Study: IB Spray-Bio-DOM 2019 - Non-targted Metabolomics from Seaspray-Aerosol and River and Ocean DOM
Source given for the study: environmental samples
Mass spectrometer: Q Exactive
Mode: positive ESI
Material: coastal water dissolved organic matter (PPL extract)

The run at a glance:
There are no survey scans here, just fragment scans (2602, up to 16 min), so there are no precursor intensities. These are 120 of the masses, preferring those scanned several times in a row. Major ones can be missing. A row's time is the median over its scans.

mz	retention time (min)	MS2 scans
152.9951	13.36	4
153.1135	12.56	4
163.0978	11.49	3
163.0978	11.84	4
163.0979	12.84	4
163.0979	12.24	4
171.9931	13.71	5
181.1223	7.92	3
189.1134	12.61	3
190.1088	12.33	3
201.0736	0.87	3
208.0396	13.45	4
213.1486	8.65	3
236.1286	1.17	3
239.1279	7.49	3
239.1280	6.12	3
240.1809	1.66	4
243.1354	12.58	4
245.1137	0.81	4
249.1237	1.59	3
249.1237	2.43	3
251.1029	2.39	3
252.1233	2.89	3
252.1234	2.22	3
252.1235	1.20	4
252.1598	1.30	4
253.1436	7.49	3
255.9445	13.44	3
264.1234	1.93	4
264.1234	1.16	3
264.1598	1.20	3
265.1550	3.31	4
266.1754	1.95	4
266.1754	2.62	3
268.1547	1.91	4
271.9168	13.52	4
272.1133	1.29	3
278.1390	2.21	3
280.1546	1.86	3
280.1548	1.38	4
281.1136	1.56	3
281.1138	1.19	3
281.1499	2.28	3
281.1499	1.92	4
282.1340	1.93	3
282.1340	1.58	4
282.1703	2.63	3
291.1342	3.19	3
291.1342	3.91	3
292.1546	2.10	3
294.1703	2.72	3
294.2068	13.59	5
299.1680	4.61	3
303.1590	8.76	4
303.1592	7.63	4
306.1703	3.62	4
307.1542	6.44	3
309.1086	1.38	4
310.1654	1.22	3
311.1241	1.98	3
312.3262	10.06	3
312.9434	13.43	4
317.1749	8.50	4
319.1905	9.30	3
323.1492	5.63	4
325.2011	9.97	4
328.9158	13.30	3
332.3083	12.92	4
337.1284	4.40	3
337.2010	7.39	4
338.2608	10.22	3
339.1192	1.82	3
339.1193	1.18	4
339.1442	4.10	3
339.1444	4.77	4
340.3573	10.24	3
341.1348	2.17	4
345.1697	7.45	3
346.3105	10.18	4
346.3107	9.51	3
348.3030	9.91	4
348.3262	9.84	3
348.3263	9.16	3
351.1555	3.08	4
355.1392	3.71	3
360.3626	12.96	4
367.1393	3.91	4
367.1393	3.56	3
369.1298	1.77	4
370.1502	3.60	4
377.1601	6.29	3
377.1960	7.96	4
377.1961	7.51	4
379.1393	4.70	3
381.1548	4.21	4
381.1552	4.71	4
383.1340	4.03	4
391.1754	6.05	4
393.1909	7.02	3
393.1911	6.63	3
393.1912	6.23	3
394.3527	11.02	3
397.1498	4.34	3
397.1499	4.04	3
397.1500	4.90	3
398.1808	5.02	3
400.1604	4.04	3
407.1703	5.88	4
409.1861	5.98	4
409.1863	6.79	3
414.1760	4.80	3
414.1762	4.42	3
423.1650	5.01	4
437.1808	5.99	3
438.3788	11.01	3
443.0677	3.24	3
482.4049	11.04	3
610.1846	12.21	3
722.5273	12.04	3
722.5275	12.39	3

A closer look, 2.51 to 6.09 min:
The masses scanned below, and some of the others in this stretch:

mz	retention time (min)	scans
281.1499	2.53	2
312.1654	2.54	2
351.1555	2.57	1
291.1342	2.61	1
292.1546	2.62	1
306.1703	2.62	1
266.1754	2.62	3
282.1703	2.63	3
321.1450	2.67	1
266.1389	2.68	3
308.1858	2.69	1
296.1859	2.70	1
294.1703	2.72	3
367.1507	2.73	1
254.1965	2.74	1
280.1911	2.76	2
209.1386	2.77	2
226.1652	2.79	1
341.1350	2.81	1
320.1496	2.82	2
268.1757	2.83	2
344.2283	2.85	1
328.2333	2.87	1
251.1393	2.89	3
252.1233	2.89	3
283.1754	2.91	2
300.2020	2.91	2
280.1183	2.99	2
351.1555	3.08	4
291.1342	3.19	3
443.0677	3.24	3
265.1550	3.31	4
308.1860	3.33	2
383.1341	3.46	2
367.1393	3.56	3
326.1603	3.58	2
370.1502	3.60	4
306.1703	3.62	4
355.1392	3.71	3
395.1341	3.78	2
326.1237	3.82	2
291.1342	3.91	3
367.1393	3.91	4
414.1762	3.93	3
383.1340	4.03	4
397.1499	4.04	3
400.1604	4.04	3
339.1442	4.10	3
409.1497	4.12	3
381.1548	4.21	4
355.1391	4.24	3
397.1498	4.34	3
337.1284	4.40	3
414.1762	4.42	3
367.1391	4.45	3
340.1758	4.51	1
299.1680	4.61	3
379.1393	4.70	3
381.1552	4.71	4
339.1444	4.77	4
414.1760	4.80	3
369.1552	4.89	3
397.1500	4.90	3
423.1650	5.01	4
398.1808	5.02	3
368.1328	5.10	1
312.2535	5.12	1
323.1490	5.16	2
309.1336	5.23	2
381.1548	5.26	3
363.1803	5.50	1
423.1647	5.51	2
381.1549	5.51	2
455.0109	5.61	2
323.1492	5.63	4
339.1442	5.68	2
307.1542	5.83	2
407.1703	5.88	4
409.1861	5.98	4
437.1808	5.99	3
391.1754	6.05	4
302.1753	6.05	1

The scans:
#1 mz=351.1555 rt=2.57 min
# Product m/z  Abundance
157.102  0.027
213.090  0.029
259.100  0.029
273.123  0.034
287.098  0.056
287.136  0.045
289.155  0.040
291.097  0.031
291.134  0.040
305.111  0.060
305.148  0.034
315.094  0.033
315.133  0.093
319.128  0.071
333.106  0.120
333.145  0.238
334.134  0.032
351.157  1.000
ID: Ion formula probably C17H23N2O6+.
Peaks:
351.157 precursor
333.145 C17H21N2O5+ (loss of H2O)
319.128 C16H19N2O5+ (loss of CH4O)
315.133 C17H19N2O4+ (loss of 2 H2O)
291.134 C15H19N2O4+ (loss of C2H4O2)
289.155 C16H21N2O3+ (loss of CH2O3)
287.136 C13H21NO6+•
273.123 C15H17N2O3+ (loss of C2H6O3)
213.090 C14H13O2+
157.102 C12H13+

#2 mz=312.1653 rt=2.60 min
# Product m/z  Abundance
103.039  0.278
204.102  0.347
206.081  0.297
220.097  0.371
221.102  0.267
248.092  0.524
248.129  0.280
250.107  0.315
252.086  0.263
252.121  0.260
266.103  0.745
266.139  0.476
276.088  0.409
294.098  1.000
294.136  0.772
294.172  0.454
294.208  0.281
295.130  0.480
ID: The ion is C12H26NO8+. This scan alone may not settle the call.

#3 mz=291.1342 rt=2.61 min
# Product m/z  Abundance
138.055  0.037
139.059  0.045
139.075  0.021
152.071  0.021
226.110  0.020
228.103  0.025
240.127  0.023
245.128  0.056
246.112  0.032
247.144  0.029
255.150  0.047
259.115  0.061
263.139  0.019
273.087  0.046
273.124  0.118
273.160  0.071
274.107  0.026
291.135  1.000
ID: Ion formula probably C15H19N2O4+.
Peaks:
291.135 precursor
274.107 C15H16NO4+ (loss of NH3)
273.124 C15H17N2O3+ (loss of H2O)
263.139 C14H19N2O3+ (loss of CO)
247.144 C14H19N2O2+ (loss of CO2)
246.112 C14H16NO3+ (loss of CH3NO)
245.128 C14H17N2O2+ (loss of CH2O2)
228.103 C14H14NO2+ (loss of CH5NO2)
226.110 C14H14N2O+•
152.071 C8H10NO2+
139.075 C8H11O2+
138.055 C7H8NO2+

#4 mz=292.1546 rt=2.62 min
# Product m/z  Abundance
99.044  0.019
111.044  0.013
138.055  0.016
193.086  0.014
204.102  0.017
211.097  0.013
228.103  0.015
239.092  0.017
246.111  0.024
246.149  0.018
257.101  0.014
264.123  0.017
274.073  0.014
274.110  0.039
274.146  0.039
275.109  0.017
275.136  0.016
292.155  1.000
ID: Likely formula C16H21NO4 ([M+H]+, ion C16H22NO4+).
Structure candidates for C16H21NO4 [M+H]+, most likely first:
4-cyano-4-(3,4-dimethoxyphenyl)-5-methylhexanoic acid, COc1ccc(C(C#N)(CCC(=O)O)C(C)C)cc1OC, p=38%
CC(=O)c1ccc2c(c1)N(CCCO)C(=O)C(C(C)C)O2, p=4%
something else, p=58%
Peaks:
292.155 precursor
264.123 C14H18NO4+ (loss of C2H4)
246.149 C15H20NO2+ (loss of CH2O2)
228.103 C14H14NO2+
211.097 C11H15O4+ (loss of C5H7N)
204.102 C12H14NO2+ (loss of C4H8O2)
193.086 C11H13O3+ (loss of C5H9NO)
138.055 C7H8NO2+
111.044 C6H7O2+
99.044 C5H7O2+

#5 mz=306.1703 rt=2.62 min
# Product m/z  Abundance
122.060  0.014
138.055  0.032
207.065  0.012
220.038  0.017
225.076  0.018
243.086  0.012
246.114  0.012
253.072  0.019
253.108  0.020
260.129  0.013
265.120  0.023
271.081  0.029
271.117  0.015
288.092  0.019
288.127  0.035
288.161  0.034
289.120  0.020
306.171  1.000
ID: Ion formula probably C17H24NO4+.

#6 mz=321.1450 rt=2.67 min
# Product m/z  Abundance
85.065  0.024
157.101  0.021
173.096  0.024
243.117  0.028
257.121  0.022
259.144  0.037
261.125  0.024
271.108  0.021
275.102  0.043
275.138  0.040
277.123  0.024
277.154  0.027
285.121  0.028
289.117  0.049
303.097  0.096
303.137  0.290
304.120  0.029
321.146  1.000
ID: Ion formula probably C16H21N2O5+. This ion alone may not settle the call.

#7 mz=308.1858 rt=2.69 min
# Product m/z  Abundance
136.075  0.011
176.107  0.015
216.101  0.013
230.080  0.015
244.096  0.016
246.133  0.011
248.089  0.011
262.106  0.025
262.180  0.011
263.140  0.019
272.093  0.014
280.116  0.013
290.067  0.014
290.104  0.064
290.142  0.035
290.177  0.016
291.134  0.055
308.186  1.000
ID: Precursor loses CH2O2 to 262.180. Fragments with one fitting formula: 136.075 C8H10NO+.

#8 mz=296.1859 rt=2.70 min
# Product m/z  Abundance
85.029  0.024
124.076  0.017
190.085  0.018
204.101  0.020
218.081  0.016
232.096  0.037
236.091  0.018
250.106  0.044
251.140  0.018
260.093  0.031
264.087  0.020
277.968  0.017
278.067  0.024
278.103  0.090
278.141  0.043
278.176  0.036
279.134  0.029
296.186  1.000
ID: Ion formula probably C16H26NO4+.

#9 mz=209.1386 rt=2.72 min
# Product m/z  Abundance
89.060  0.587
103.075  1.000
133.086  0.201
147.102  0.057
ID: Likely COCCOCCOCCOCCO (C9H20O5, [M+H]+).
Structure candidates for C9H20O5 [M+H]+, most likely first:
COCCOCCOCCOCCO, p=82%
something else, p=18%
Peaks:
147.102 C7H15O3+ from *CCOCCOCCOC
133.086 C6H13O3+ (loss of C3H8O2)
103.075 C5H11O2+ from *CCOCCOC
89.060 C4H9O2+

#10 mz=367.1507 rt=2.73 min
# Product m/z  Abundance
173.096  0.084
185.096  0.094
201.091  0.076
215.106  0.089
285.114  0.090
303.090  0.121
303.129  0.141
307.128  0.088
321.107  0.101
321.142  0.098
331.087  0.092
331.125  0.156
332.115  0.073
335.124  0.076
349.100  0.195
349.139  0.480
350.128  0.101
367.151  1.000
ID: Ion formula probably C17H23N2O7+. This spectrum alone may not be enough to confirm it.

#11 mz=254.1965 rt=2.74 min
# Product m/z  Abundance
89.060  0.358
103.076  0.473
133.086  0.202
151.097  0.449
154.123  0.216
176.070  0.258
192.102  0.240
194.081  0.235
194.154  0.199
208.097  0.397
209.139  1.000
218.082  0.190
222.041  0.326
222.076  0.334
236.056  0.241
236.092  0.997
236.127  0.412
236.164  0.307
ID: Ion formula probably C11H28NO5+.

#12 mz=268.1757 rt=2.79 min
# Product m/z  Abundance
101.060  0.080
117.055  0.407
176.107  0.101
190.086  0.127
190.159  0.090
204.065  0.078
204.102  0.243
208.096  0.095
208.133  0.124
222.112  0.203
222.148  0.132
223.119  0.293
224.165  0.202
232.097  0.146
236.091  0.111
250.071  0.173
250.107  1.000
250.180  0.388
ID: The ion is C11H26NO6+. This scan alone may not settle the call.

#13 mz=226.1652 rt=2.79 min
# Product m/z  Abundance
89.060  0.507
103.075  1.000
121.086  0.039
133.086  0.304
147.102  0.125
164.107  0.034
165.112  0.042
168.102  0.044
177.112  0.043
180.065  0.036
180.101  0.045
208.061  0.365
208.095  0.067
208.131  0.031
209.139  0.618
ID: Comes out with scan 9, and together they fit one molecule, C9H20O5, as [M+H]+ there and [M+NH4]+ here. Likely COCCOCCOCCOCCO (C9H20O5, [M+NH4]+).
Structure candidates for C9H20O5 [M+NH4]+, most likely first:
COCCOCCOCCOCCO, p=71%
something else, p=29%
Peaks:
209.139 C9H21O5+ (loss of NH3)
177.112 C8H17O4+
165.112 C7H17O4+ (loss of C2H7NO)
147.102 C7H15O3+ from *CCOCCOCCOC
133.086 C6H13O3+
103.075 C5H11O2+ from *CCOCCOC
89.060 C4H9O2+

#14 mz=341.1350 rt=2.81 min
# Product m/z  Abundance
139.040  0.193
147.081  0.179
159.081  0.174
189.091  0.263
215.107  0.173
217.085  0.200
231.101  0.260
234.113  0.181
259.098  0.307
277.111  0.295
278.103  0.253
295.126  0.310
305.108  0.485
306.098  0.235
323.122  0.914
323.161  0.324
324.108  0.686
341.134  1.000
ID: The ion is C15H21N2O7+.
Peaks:
341.134 precursor
324.108 C15H18NO7+ (loss of NH3)
306.098 C15H16NO6+ (loss of H2O + NH3)
278.103 C14H16NO5+ (loss of CH5NO2)
234.113 C13H16NO3+
231.101 C14H15O3+
217.085 C13H13O3+
215.107 C14H15O2+
189.091 C12H13O2+
159.081 C11H11O+
147.081 C10H11O+
139.040 C7H7O3+

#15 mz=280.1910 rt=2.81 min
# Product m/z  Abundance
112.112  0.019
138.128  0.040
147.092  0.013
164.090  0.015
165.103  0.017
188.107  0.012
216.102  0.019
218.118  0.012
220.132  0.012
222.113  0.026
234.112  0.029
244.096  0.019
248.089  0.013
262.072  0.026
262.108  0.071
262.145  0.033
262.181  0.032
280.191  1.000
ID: Ion formula probably C16H26NO3+. This scan alone may not settle the call.

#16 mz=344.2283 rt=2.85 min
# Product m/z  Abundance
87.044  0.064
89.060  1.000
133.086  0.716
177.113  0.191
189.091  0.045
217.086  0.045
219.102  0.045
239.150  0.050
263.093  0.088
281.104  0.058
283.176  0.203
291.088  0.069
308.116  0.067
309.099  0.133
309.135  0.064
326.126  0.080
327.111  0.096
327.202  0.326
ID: Likely heptaethylene glycol, OCCOCCOCCOCCOCCOCCOCCO or a close isomer (C14H30O8, [M+NH4]+).
Peaks:
327.202 C14H31O8+ (loss of NH3)
283.176 C12H27O7+ (loss of C2H7NO)
239.150 C10H23O6+
189.091 C12H13O2+
177.113 C8H17O4+
133.086 C6H13O3+
89.060 C4H9O2+
87.044 C4H7O2+

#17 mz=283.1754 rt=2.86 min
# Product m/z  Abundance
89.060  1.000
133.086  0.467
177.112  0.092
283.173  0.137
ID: Hexaethylene glycol, C12H26O7, [M+H]+, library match (level 2). SMILES C(COCCO)OCCOCCOCCOCCO Stereochemistry is not determined.
Peaks:
283.173 precursor
177.112 C8H17O4+ from *CCOCCOCCOCCO
133.086 C6H13O3+ from *CCOCCOCCO
89.060 C4H9O2+ from *CCOCCO

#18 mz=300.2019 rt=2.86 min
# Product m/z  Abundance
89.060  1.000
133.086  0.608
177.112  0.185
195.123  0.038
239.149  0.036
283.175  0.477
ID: Elutes with scan 17, and together they fit one molecule, C12H26O7, as [M+H]+ there and [M+NH4]+ here. Likely Hexaethylene glycol, OCCOCCOCCOCCOCCOCCO (C12H26O7, [M+NH4]+).
Structure candidates for C12H26O7 [M+NH4]+, most likely first:
Hexaethylene glycol, OCCOCCOCCOCCOCCOCCO, p=77%
something else, p=23%
Peaks:
283.175 C12H27O7+ (loss of NH3)
133.086 C6H13O3+ from *CCOCCOCCO
89.060 C4H9O2+ from *CCOCCO

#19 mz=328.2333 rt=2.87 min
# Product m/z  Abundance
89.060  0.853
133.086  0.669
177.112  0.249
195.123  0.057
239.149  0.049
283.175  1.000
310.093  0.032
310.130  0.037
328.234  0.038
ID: Tentatively CCOCCOCCOCCOCCOCCOCCO (C14H30O7, [M+NH4]+).
Structure candidates for C14H30O7 [M+NH4]+, most likely first:
CCOCCOCCOCCOCCOCCOCCO, p=63%
something else, p=37%
Peaks:
328.234 precursor
283.175 C12H27O7+ (loss of C2H7N)
239.149 C10H23O6+ (loss of C4H11NO)
195.123 C8H19O5+
177.112 C8H17O4+
133.086 C6H13O3+
89.060 C4H9O2+

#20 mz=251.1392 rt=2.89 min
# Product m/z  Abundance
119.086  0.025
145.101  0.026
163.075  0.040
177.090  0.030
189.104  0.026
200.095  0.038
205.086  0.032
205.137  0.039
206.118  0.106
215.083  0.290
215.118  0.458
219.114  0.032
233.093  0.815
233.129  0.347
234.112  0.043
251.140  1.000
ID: Likely formula C13H18N2O3 ([M+H]+, ion C13H19N2O3+).

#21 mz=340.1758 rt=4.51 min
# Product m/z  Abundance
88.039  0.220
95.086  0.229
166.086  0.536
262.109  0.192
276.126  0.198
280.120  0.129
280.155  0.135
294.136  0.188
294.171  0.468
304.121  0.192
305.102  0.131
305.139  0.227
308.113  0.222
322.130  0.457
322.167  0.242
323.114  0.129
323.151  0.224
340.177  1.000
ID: Likely formula C17H25NO6 ([M+H]+, ion C17H26NO6+).
Peaks:
340.177 precursor
305.139 C17H21O5+ (loss of H2O + NH3)
294.171 C16H24NO4+ (loss of CH2O2)
280.155 C15H22NO4+ (loss of C2H4O2)
166.086 C9H12NO2+
95.086 C7H11+
88.039 C3H6NO2+

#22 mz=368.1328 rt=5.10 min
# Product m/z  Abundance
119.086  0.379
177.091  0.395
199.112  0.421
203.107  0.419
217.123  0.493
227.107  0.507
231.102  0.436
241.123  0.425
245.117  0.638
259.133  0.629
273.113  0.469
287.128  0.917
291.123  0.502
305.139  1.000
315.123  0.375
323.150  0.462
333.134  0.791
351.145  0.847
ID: Likely calcium adduct ion: CaC12H25N4O5Na+.

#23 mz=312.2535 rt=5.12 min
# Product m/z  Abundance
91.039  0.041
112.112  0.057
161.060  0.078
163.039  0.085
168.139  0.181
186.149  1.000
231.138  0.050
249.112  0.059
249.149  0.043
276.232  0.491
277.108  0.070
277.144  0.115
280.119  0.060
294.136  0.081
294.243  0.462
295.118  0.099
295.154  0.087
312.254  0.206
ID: Likely formula C18H33NO3 ([M+H]+, ion C18H34NO3+).
Peaks:
312.254 precursor
294.243 C18H32NO2+ (loss of H2O)
276.232 C18H30NO+ (loss of 2 H2O)
186.149 C10H20NO2+
168.139 C10H18NO+
112.112 C7H14N+
91.039 C3H7O3+

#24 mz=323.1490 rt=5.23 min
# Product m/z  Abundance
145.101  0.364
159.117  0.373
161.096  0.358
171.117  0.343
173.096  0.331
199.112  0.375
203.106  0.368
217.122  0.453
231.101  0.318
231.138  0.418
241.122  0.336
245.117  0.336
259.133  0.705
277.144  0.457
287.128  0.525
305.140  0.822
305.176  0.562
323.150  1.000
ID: Likely formula C17H22O6 ([M+H]+, ion C17H23O6+).
Peaks:
323.150 precursor
287.128 C17H19O4+ (loss of 2 H2O)
277.144 C16H21O4+ (loss of CH2O2)
259.133 C16H19O3+ (loss of CH2O2 + H2O)
245.117 C15H17O3+ (loss of C2H6O3)
241.122 C16H17O2+
231.138 C15H19O2+ (loss of C2H4O4)
231.101 C14H15O3+ (loss of C3H8O3)
217.122 C14H17O2+
203.106 C13H15O2+
199.112 C14H15O+
173.096 C12H13O+
171.117 C13H15+
161.096 C11H13O+
159.117 C12H15+
145.101 C11H13+

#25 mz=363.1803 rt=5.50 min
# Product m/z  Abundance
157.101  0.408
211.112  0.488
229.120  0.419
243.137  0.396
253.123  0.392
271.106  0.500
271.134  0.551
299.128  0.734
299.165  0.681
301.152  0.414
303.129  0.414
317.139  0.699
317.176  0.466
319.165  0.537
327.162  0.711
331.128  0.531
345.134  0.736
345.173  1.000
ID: The ion is C20H27O6+.
Peaks:
317.176 C19H25O4+ (loss of CH2O2)
317.139 C18H21O5+ (loss of C2H6O)
299.165 C19H23O3+ (loss of CH2O2 + H2O)
299.128 C18H19O4+
271.134 C17H19O3+ (loss of C3H8O3)
253.123 C17H17O2+
211.112 C15H15O+
157.101 C12H13+

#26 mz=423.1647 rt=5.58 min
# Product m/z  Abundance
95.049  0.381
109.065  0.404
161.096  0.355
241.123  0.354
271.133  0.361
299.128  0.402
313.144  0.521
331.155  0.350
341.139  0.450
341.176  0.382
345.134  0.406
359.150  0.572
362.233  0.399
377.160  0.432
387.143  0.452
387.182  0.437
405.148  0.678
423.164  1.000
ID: Likely formula C21H26O9 ([M+H]+, ion C21H27O9+).
Peaks:
423.164 precursor
387.143 C21H23O7+ (loss of 2 H2O)
377.160 C20H25O7+ (loss of CH2O2)
359.150 C20H23O6+ (loss of CH2O2 + H2O)
345.134 C19H21O6+ (loss of C2H6O3)
341.139 C20H21O5+
331.155 C19H23O5+ (loss of C2H4O4)
313.144 C19H21O4+
299.128 C18H19O4+
271.133 C17H19O3+
241.123 C16H17O2+
161.096 C11H13O+
109.065 C7H9O+
95.049 C6H7O+

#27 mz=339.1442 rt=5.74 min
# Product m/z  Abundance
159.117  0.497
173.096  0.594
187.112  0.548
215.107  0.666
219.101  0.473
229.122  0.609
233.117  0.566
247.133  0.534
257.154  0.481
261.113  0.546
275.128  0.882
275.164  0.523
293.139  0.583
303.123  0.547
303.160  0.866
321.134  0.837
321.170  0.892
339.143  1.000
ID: Likely formula C17H22O7 ([M+H]+, ion C17H23O7+).
Peaks:
339.143 precursor
321.134 C17H21O6+ (loss of H2O)
303.123 C17H19O5+ (loss of 2 H2O)
293.139 C16H21O5+ (loss of CH2O2)
275.128 C16H19O4+ (loss of CH2O2 + H2O)
261.113 C15H17O4+ (loss of C2H6O3)
247.133 C15H19O3+ (loss of C2H4O4)
233.117 C14H17O3+
229.122 C15H17O2+
219.101 C13H15O3+
215.107 C14H15O2+
187.112 C13H15O+
173.096 C12H13O+
159.117 C12H15+

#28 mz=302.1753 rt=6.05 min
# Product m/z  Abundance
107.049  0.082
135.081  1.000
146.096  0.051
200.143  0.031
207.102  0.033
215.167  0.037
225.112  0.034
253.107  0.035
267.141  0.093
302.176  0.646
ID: [M+NH4]+ of C18H20O3; a weak lead is 4-[2-[4-(oxiran-2-ylmethoxy)phenyl]propan-2-yl]phenol, CC(C)(c1ccc(O)cc1)c1ccc(OCC2CO2)cc1 or something close to it.
Structure candidates for C18H20O3 [M+NH4]+, most likely first:
4-[2-[4-(oxiran-2-ylmethoxy)phenyl]propan-2-yl]phenol, CC(C)(c1ccc(O)cc1)c1ccc(OCC2CO2)cc1, p=27%
something else, p=73%
Peaks:
302.176 precursor
135.081 C9H11O+
107.049 C7H7O+

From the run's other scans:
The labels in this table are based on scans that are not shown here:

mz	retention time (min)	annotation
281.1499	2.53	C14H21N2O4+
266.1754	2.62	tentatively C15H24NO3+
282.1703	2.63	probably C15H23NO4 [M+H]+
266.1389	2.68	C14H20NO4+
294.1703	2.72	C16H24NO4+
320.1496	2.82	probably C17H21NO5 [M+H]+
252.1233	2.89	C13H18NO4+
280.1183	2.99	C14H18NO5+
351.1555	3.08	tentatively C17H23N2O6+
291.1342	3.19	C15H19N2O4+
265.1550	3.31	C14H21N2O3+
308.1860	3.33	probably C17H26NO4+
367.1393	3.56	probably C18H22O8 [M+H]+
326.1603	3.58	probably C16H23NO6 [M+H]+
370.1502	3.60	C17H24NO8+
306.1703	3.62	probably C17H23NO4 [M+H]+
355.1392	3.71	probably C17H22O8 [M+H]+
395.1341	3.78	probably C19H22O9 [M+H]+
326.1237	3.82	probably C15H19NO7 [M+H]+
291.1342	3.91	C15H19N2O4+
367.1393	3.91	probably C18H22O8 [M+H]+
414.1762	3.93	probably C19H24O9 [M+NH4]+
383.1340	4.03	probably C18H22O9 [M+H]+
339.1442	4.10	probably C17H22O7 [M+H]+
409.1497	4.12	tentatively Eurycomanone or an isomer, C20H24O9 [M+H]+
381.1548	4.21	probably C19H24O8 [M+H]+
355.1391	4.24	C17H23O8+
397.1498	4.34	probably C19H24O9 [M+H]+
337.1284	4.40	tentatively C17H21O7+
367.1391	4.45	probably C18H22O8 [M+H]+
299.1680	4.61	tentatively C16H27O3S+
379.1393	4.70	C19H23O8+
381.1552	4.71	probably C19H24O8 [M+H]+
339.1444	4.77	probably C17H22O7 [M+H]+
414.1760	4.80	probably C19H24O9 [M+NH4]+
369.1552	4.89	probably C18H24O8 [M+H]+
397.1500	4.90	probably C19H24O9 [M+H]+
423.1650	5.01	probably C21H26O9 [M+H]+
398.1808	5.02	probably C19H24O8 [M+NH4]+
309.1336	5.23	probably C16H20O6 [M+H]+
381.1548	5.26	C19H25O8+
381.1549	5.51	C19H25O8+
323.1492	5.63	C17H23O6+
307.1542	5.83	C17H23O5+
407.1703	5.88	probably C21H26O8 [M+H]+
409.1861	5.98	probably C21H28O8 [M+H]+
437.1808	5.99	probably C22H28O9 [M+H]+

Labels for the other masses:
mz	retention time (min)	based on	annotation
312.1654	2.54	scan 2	probably C12H26NO8+
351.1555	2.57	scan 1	tentatively C17H23N2O6+
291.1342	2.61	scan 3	tentatively C15H19N2O4+
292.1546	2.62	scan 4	probably C16H21NO4 [M+H]+
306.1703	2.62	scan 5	tentatively C17H24NO4+
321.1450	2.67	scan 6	tentatively C16H21N2O5+
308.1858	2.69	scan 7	unlabelled
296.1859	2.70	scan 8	tentatively C16H26NO4+
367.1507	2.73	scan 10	tentatively C17H23N2O7+
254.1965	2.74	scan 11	tentatively C11H28NO5+
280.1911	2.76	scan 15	tentatively C16H26NO3+
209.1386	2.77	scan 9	likely COCCOCCOCCOCCO, C9H20O5 [M+H]+, usually a lab contaminant
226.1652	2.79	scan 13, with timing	probably [M+NH4]+ of the molecule that gives 209.1386 (likely COCCOCCOCCOCCO), usually a lab contaminant
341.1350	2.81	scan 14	C15H21N2O7+
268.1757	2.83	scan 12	probably C11H26NO6+
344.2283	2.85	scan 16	likely heptaethylene glycol or an isomer, C14H30O8 [M+NH4]+, usually a lab contaminant
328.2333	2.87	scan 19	tentatively CCOCCOCCOCCOCCOCCOCCO, C14H30O7 [M+NH4]+, usually a lab contaminant
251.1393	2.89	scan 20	probably C13H18N2O3 [M+H]+
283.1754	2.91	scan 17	putatively Hexaethylene glycol, C12H26O7 [M+H]+, usually a lab contaminant
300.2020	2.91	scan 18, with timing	probably [M+NH4]+ of the molecule that gives 283.1754 (putatively Hexaethylene glycol), usually a lab contaminant
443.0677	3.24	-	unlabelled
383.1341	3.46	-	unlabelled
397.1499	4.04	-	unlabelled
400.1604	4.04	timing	probably [M+NH4]+ of the molecule that gives 383.1340 (C18H22O9)
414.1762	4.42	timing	probably [M+NH4]+ of the molecule that gives 397.1498 (C19H24O9)
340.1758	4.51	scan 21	probably C17H25NO6 [M+H]+
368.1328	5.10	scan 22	probably a calcium adduct ion
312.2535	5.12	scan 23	probably C18H33NO3 [M+H]+
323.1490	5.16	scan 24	probably C17H22O6 [M+H]+
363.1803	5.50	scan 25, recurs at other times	C20H27O6+ (perhaps background, or a peak's tail)
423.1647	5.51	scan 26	probably C21H26O9 [M+H]+
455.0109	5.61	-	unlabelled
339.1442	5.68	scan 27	probably C17H22O7 [M+H]+
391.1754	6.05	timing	probably [M+H-H2O]+ of the molecule that gives 409.1861 (C21H28O8)
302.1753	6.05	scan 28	tentatively 4-[2-[4-(oxiran-2-ylmethoxy)phenyl]propan-2-yl]phenol or an isomer, C18H20O3 [M+NH4]+, usually a lab contaminant

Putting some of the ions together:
- At 2.77 min, 2 masses probably come from one molecule, likely COCCOCCOCCOCCO (C9H20O5), usually a lab contaminant: 209.1386 [M+H]+ and 226.1652 [M+NH4]+.
- At 2.91 min, 2 masses probably come from one molecule, putatively Hexaethylene glycol (C12H26O7), usually a lab contaminant: 283.1754 [M+H]+ and 300.2020 [M+NH4]+.
- At 4.03 min, 2 masses probably come from one molecule, C18H22O9: 383.1340 [M+H]+ and 400.1604 [M+NH4]+.
- At 4.34 min, 2 masses probably come from one molecule, C19H24O9: 397.1498 [M+H]+ and 414.1762 [M+NH4]+.
- At 5.98 min, 2 masses probably come from one molecule, C21H28O8: 409.1861 [M+H]+ and 391.1754 [M+H-H2O]+.